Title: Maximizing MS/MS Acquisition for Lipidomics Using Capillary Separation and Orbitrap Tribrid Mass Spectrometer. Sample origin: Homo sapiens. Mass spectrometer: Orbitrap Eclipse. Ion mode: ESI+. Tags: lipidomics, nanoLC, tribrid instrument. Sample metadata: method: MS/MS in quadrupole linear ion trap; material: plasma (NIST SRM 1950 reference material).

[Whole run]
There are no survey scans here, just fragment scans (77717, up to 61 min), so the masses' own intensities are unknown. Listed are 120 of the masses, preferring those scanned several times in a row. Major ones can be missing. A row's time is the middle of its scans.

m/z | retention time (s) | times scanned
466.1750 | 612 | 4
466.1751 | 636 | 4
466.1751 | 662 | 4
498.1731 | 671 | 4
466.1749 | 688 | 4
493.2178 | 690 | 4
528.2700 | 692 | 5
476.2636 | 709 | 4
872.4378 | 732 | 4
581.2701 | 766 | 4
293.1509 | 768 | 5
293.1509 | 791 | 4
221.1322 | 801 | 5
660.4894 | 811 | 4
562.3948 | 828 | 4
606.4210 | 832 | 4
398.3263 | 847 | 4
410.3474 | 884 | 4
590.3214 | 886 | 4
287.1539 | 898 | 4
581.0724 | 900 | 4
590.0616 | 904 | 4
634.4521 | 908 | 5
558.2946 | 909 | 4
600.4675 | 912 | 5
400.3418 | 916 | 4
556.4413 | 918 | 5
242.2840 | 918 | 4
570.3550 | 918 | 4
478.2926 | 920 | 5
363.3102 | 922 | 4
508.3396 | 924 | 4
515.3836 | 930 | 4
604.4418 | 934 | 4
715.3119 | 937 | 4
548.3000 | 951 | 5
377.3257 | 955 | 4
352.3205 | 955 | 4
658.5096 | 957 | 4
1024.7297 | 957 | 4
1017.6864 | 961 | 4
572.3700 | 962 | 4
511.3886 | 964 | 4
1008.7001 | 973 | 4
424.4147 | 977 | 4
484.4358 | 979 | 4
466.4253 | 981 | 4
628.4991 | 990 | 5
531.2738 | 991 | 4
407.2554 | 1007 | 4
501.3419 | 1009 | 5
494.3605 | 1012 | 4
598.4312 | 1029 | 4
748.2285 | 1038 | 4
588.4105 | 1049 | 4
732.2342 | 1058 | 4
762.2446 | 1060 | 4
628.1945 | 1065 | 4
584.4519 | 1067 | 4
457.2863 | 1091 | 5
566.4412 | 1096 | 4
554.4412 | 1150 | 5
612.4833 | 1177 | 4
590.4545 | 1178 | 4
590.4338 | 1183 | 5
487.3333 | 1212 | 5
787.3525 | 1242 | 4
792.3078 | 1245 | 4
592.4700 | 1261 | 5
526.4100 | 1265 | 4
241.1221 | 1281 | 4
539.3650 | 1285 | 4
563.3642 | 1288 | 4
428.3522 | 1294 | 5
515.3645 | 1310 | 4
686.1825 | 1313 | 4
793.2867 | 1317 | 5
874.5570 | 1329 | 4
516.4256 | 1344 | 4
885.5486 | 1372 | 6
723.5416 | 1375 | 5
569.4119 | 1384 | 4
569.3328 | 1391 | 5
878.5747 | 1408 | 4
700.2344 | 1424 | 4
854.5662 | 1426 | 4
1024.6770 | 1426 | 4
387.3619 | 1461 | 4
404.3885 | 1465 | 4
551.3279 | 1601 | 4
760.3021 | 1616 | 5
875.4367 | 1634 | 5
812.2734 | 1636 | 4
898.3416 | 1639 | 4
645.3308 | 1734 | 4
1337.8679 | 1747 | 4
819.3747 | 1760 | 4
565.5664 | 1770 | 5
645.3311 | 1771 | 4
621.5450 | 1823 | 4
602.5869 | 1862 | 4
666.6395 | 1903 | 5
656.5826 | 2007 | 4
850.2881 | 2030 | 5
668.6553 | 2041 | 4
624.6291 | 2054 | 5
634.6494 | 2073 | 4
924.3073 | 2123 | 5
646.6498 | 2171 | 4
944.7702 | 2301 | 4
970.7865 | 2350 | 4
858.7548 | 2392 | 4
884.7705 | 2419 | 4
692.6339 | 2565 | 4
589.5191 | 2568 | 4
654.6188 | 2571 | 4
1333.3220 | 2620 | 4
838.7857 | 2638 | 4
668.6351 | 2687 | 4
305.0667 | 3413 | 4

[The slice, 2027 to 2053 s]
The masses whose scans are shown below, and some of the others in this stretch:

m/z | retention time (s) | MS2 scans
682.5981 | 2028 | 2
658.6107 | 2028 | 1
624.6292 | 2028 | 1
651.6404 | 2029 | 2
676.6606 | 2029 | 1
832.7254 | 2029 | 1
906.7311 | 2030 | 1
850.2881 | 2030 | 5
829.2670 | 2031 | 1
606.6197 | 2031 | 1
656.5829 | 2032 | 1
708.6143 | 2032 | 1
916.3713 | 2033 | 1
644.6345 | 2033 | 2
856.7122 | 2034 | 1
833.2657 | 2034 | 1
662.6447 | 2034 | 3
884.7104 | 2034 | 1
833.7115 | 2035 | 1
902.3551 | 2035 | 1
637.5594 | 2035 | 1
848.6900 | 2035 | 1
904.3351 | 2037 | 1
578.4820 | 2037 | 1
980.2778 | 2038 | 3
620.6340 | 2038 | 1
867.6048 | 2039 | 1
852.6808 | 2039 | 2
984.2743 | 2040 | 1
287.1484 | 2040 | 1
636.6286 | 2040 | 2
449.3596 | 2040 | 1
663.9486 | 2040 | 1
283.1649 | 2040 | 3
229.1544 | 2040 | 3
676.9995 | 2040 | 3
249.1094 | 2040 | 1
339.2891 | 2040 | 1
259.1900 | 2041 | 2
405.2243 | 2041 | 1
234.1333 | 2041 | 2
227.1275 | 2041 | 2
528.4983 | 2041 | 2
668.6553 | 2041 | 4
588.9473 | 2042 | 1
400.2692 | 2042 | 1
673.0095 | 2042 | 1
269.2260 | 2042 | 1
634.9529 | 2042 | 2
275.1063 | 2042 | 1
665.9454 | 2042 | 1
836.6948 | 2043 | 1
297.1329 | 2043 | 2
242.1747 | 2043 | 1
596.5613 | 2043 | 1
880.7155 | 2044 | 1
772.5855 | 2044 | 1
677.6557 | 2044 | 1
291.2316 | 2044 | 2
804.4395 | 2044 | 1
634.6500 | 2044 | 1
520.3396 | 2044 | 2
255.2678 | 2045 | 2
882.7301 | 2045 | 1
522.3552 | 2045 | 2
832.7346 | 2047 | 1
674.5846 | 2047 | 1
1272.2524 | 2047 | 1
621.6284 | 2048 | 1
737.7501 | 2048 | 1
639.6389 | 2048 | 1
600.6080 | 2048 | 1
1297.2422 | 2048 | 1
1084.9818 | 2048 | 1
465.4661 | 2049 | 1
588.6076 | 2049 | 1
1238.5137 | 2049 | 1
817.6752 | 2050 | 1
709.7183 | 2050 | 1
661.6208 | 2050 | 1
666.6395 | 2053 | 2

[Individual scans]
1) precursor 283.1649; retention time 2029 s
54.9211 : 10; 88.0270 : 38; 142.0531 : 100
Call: Tentative composition C14H23N2O4+. This scan alone may not settle the call.
Assigned peaks: 142.0531 C9H6N2+•
Candidates for C7H11NO2 [2M+H]+, with the chance of each: 0.24 1-morpholin-4-ylprop-2-en-1-one, C=CC(=O)N1CCOCC1; 0.76 something else

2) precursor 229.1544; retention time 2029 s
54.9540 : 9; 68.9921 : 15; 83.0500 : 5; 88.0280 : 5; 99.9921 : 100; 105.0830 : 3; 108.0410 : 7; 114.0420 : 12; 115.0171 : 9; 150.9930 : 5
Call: Tentative composition C11H21N2O3+. This scan alone may not settle the call. Much of the strong signal is not assigned to this ion.

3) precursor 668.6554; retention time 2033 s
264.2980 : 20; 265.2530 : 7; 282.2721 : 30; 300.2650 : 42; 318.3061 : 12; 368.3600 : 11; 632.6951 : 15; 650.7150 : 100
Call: Tentative composition C42H86NO4+. Much of the strong signal is not assigned to this ion.

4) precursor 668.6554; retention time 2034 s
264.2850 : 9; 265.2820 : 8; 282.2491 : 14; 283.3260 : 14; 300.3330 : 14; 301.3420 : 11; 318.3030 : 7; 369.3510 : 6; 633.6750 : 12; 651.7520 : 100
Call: Composition C42H86NO4+; not identified further. This scan alone may not settle the call. Much of the strong signal is not assigned to this ion.

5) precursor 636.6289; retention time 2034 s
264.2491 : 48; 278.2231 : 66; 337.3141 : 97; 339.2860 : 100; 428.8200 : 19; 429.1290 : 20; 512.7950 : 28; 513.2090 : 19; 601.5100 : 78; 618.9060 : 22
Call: Tentative composition C41H82NO3+. Much of the strong signal is not assigned to this ion.

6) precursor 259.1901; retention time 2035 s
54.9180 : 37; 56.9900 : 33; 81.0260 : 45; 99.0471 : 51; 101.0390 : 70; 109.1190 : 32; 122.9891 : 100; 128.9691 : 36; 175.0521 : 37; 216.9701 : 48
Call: No confident formula. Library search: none.

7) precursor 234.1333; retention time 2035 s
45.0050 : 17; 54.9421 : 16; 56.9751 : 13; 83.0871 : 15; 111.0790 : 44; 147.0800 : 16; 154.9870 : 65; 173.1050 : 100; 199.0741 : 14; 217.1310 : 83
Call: Tentative composition C10H20NO5+.

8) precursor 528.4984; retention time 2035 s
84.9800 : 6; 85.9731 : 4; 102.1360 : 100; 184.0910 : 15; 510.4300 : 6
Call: Tentative composition C32H66NO4+. Much of the strong signal is not assigned to this ion.

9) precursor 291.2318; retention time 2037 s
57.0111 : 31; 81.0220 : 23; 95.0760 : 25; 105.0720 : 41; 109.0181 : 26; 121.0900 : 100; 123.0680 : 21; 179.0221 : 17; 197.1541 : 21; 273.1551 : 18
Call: Tentative composition C19H31O2+. Much of the strong signal is not assigned to this ion.

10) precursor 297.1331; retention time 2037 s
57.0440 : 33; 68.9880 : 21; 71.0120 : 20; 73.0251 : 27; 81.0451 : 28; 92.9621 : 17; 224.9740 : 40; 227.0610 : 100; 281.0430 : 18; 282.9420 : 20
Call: No confident formula. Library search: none.

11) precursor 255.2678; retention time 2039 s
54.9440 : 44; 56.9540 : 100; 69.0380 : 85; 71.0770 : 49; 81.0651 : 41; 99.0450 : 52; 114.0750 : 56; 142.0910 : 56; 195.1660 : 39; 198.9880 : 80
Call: No confident formula. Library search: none.

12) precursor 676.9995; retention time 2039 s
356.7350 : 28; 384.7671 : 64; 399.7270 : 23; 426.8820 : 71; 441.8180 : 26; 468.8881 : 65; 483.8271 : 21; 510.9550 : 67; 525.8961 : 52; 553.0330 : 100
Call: Reads as inorganic or metal-containing ion.

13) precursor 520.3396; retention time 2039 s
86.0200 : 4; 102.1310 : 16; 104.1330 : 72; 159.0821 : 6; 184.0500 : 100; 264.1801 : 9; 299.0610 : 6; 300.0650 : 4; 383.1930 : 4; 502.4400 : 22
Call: Composition C26H51NO7P+; not identified further. This scan alone may not settle the call.

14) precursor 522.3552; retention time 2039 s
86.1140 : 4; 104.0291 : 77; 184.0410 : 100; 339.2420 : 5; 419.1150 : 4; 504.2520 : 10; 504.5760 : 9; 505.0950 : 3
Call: Tentative composition C26H53NO7P+. This scan alone may not settle the call.

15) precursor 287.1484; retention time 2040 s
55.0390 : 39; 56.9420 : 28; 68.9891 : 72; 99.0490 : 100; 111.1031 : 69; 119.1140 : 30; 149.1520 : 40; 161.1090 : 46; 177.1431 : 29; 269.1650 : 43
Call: No confident formula. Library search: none.

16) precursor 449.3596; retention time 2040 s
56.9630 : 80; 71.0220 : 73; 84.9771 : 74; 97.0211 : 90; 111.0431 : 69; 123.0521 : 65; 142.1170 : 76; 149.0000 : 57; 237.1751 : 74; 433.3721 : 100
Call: Tentative composition C26H50NaO4+. This ion alone may not settle the call. Much of the strong signal is not assigned to this ion.

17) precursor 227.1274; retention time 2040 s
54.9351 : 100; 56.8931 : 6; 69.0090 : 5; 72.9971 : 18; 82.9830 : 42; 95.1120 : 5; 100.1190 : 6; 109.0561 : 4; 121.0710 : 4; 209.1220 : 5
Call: Composition C12H19O4+; not identified further. This scan alone may not settle the call. Much of the strong signal is not assigned to this ion.

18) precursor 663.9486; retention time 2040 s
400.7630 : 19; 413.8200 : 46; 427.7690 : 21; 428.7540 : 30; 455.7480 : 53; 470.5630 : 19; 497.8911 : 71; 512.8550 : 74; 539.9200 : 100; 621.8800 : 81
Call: Reads as inorganic or metal-containing ion.

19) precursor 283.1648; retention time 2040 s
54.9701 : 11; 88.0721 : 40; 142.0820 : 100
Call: Tentative composition C14H23N2O4+. This scan alone may not settle the call. Much of the strong signal is not assigned to this ion.

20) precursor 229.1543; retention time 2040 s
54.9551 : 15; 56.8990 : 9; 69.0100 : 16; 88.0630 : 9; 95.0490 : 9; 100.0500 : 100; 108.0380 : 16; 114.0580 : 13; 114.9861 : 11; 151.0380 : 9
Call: Tentative composition C11H21N2O3+. This scan alone may not settle the call. Much of the strong signal is not assigned to this ion.

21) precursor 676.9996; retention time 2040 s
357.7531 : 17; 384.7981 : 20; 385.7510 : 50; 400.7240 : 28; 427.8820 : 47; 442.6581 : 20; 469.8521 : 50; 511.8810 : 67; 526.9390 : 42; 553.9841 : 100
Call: Reads as inorganic or metal-containing ion.

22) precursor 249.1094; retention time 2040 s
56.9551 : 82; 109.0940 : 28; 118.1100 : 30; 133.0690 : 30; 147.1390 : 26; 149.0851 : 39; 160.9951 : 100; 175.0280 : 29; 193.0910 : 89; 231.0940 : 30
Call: Tentative composition C12H18NaO4+. This ion alone may not settle the call. Much of the strong signal is not assigned to this ion.

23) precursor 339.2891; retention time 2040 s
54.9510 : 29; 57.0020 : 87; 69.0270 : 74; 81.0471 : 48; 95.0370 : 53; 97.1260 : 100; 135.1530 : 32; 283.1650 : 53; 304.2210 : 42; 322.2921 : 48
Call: No confident formula. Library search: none.

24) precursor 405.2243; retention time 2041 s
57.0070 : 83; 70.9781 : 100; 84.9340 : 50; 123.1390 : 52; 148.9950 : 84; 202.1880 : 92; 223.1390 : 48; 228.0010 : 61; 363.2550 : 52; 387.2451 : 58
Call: Tentative composition C21H34NaO6+. This ion alone may not settle the call. Much of the strong signal is not assigned to this ion.

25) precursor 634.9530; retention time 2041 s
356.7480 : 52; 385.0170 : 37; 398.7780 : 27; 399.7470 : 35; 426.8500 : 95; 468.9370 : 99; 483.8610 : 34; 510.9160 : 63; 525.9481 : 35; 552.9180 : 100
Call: Reads as inorganic or metal-containing ion.

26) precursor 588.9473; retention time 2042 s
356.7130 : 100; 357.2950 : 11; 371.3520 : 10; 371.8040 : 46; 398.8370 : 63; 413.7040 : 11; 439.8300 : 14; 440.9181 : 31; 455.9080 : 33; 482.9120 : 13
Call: Reads as inorganic or metal-containing ion.

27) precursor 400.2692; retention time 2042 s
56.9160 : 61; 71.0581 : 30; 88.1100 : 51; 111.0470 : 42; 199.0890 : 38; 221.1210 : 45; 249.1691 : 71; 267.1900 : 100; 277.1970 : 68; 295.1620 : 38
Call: Tentative composition C21H38NO6+. Much of the strong signal is not assigned to this ion.

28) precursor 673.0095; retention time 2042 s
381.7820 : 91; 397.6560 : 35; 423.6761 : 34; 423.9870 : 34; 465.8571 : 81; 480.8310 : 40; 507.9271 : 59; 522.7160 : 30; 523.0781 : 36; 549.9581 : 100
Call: Reads as inorganic or metal-containing ion.

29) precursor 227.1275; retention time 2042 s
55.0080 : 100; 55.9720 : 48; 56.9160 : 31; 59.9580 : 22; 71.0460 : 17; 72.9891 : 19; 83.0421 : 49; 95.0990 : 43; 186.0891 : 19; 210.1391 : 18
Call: Composition C12H19O4+; not identified further. This scan alone may not settle the call. Much of the strong signal is not assigned to this ion.

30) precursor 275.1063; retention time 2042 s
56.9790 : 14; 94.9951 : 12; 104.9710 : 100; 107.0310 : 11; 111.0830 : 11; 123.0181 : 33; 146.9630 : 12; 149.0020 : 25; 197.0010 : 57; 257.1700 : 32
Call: No confident formula. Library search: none.

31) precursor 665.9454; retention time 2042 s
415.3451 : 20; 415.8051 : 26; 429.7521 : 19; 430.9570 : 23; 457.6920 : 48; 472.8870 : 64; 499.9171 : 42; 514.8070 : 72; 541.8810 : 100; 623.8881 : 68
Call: Reads as inorganic or metal-containing ion.

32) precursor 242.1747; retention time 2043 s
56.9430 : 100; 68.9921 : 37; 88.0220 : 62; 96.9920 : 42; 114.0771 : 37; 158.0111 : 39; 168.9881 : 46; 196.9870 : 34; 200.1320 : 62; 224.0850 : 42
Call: No confident formula. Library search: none.

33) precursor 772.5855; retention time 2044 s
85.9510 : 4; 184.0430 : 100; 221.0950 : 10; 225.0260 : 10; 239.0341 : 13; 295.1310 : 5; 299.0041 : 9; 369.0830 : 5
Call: Tentative composition C43H83NO8P+.
Assigned peaks: 295.1310 C19H19O3+; 221.0950 C16H13O+

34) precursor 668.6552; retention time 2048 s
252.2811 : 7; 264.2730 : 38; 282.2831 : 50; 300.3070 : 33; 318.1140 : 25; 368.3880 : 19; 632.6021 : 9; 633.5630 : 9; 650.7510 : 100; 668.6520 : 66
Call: Tentative composition C42H86NO4+. Much of the strong signal is not assigned to this ion.

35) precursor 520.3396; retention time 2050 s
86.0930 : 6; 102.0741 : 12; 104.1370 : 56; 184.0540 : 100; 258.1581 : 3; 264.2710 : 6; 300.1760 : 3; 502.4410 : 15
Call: Composition C26H51NO7P+; not identified further. This scan alone may not settle the call. Much of the strong signal is not assigned to this ion.

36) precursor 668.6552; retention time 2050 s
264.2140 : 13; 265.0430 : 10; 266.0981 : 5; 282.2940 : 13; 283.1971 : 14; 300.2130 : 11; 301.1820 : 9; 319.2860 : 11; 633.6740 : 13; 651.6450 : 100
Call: Tentative composition C42H86NO4+. Much of the strong signal is not assigned to this ion.

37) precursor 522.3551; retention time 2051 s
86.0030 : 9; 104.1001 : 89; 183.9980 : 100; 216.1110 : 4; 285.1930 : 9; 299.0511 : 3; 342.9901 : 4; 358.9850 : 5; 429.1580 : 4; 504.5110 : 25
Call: Tentative composition C26H53NO7P+. This scan alone may not settle the call. Much of the strong signal is not assigned to this ion.

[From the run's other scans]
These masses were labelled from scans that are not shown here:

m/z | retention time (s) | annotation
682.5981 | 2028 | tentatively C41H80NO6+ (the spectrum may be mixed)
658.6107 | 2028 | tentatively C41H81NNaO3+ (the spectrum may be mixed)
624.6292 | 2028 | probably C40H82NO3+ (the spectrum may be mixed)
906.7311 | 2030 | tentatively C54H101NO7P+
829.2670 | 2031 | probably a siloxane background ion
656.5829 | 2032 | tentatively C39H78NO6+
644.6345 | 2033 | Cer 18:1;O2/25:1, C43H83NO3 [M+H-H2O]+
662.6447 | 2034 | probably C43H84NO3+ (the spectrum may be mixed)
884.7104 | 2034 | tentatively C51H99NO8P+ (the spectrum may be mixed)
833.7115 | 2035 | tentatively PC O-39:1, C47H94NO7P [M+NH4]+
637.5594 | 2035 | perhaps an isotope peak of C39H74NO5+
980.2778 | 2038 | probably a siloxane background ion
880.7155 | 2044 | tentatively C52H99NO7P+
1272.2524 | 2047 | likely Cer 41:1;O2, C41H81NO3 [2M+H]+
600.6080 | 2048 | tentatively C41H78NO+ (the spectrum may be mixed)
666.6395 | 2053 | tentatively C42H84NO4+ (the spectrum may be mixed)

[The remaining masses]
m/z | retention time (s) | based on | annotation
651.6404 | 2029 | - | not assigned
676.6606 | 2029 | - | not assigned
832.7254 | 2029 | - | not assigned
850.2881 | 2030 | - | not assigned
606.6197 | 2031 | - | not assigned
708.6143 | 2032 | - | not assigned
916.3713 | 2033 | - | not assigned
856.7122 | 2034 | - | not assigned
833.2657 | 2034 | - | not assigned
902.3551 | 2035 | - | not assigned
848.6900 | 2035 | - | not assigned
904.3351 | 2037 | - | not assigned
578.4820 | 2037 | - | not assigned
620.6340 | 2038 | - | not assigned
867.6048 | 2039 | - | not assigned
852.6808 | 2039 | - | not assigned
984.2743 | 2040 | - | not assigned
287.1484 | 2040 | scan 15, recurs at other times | not assigned (perhaps background, or a peak's tail)
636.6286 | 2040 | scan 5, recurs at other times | tentatively C41H82NO3+ (the spectrum may be mixed) (perhaps background, or a peak's tail)
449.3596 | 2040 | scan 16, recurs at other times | tentatively C26H50NaO4+ (the spectrum may be mixed) (perhaps background, or a peak's tail)
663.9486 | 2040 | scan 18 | probably an inorganic or metal-containing ion
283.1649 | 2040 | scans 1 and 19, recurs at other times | tentatively C14H23N2O4+ (perhaps background, or a peak's tail)
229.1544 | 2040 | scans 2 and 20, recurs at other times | tentatively C11H21N2O3+ (the spectrum may be mixed) (perhaps background, or a peak's tail)
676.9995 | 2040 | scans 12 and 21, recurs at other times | probably an inorganic or metal-containing ion (perhaps background, or a peak's tail)
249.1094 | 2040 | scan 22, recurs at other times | tentatively C12H18NaO4+ (the spectrum may be mixed) (perhaps background, or a peak's tail)
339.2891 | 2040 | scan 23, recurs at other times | not assigned (perhaps background, or a peak's tail)
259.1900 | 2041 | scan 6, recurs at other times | not assigned (perhaps background, or a peak's tail)
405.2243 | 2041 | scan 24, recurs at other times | tentatively C21H34NaO6+ (the spectrum may be mixed) (perhaps background, or a peak's tail)
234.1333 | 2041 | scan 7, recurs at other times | tentatively C10H20NO5+ (perhaps background, or a peak's tail)
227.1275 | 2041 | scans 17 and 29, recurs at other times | probably C12H19O4+ (the spectrum may be mixed) (perhaps background, or a peak's tail)
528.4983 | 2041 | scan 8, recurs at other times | tentatively C32H66NO4+ (the spectrum may be mixed) (perhaps background, or a peak's tail)
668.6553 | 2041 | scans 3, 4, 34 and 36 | tentatively C42H86NO4+ (the spectrum may be mixed)
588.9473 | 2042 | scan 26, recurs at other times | probably an inorganic or metal-containing ion (perhaps background, or a peak's tail)
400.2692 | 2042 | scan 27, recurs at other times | tentatively C21H38NO6+ (the spectrum may be mixed) (perhaps background, or a peak's tail)
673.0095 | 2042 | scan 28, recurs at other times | probably an inorganic or metal-containing ion (perhaps background, or a peak's tail)
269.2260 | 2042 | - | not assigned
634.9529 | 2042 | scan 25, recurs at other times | probably an inorganic or metal-containing ion (perhaps background, or a peak's tail)
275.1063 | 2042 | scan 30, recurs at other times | not assigned (perhaps background, or a peak's tail)
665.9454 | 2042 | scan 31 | probably an inorganic or metal-containing ion
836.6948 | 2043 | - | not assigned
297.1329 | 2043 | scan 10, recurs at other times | not assigned (perhaps background, or a peak's tail)
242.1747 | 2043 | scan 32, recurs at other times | not assigned (perhaps background, or a peak's tail)
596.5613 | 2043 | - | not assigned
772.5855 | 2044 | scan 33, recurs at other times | tentatively C43H83NO8P+ (perhaps background, or a peak's tail)
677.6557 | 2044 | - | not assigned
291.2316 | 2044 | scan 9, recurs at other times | tentatively C19H31O2+ (the spectrum may be mixed) (perhaps background, or a peak's tail)
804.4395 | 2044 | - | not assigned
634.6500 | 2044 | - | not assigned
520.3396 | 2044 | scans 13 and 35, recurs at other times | probably C26H51NO7P+ (perhaps background, or a peak's tail)
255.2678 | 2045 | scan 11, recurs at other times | not assigned (perhaps background, or a peak's tail)
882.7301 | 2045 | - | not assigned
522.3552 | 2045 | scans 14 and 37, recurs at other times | tentatively C26H53NO7P+ (perhaps background, or a peak's tail)
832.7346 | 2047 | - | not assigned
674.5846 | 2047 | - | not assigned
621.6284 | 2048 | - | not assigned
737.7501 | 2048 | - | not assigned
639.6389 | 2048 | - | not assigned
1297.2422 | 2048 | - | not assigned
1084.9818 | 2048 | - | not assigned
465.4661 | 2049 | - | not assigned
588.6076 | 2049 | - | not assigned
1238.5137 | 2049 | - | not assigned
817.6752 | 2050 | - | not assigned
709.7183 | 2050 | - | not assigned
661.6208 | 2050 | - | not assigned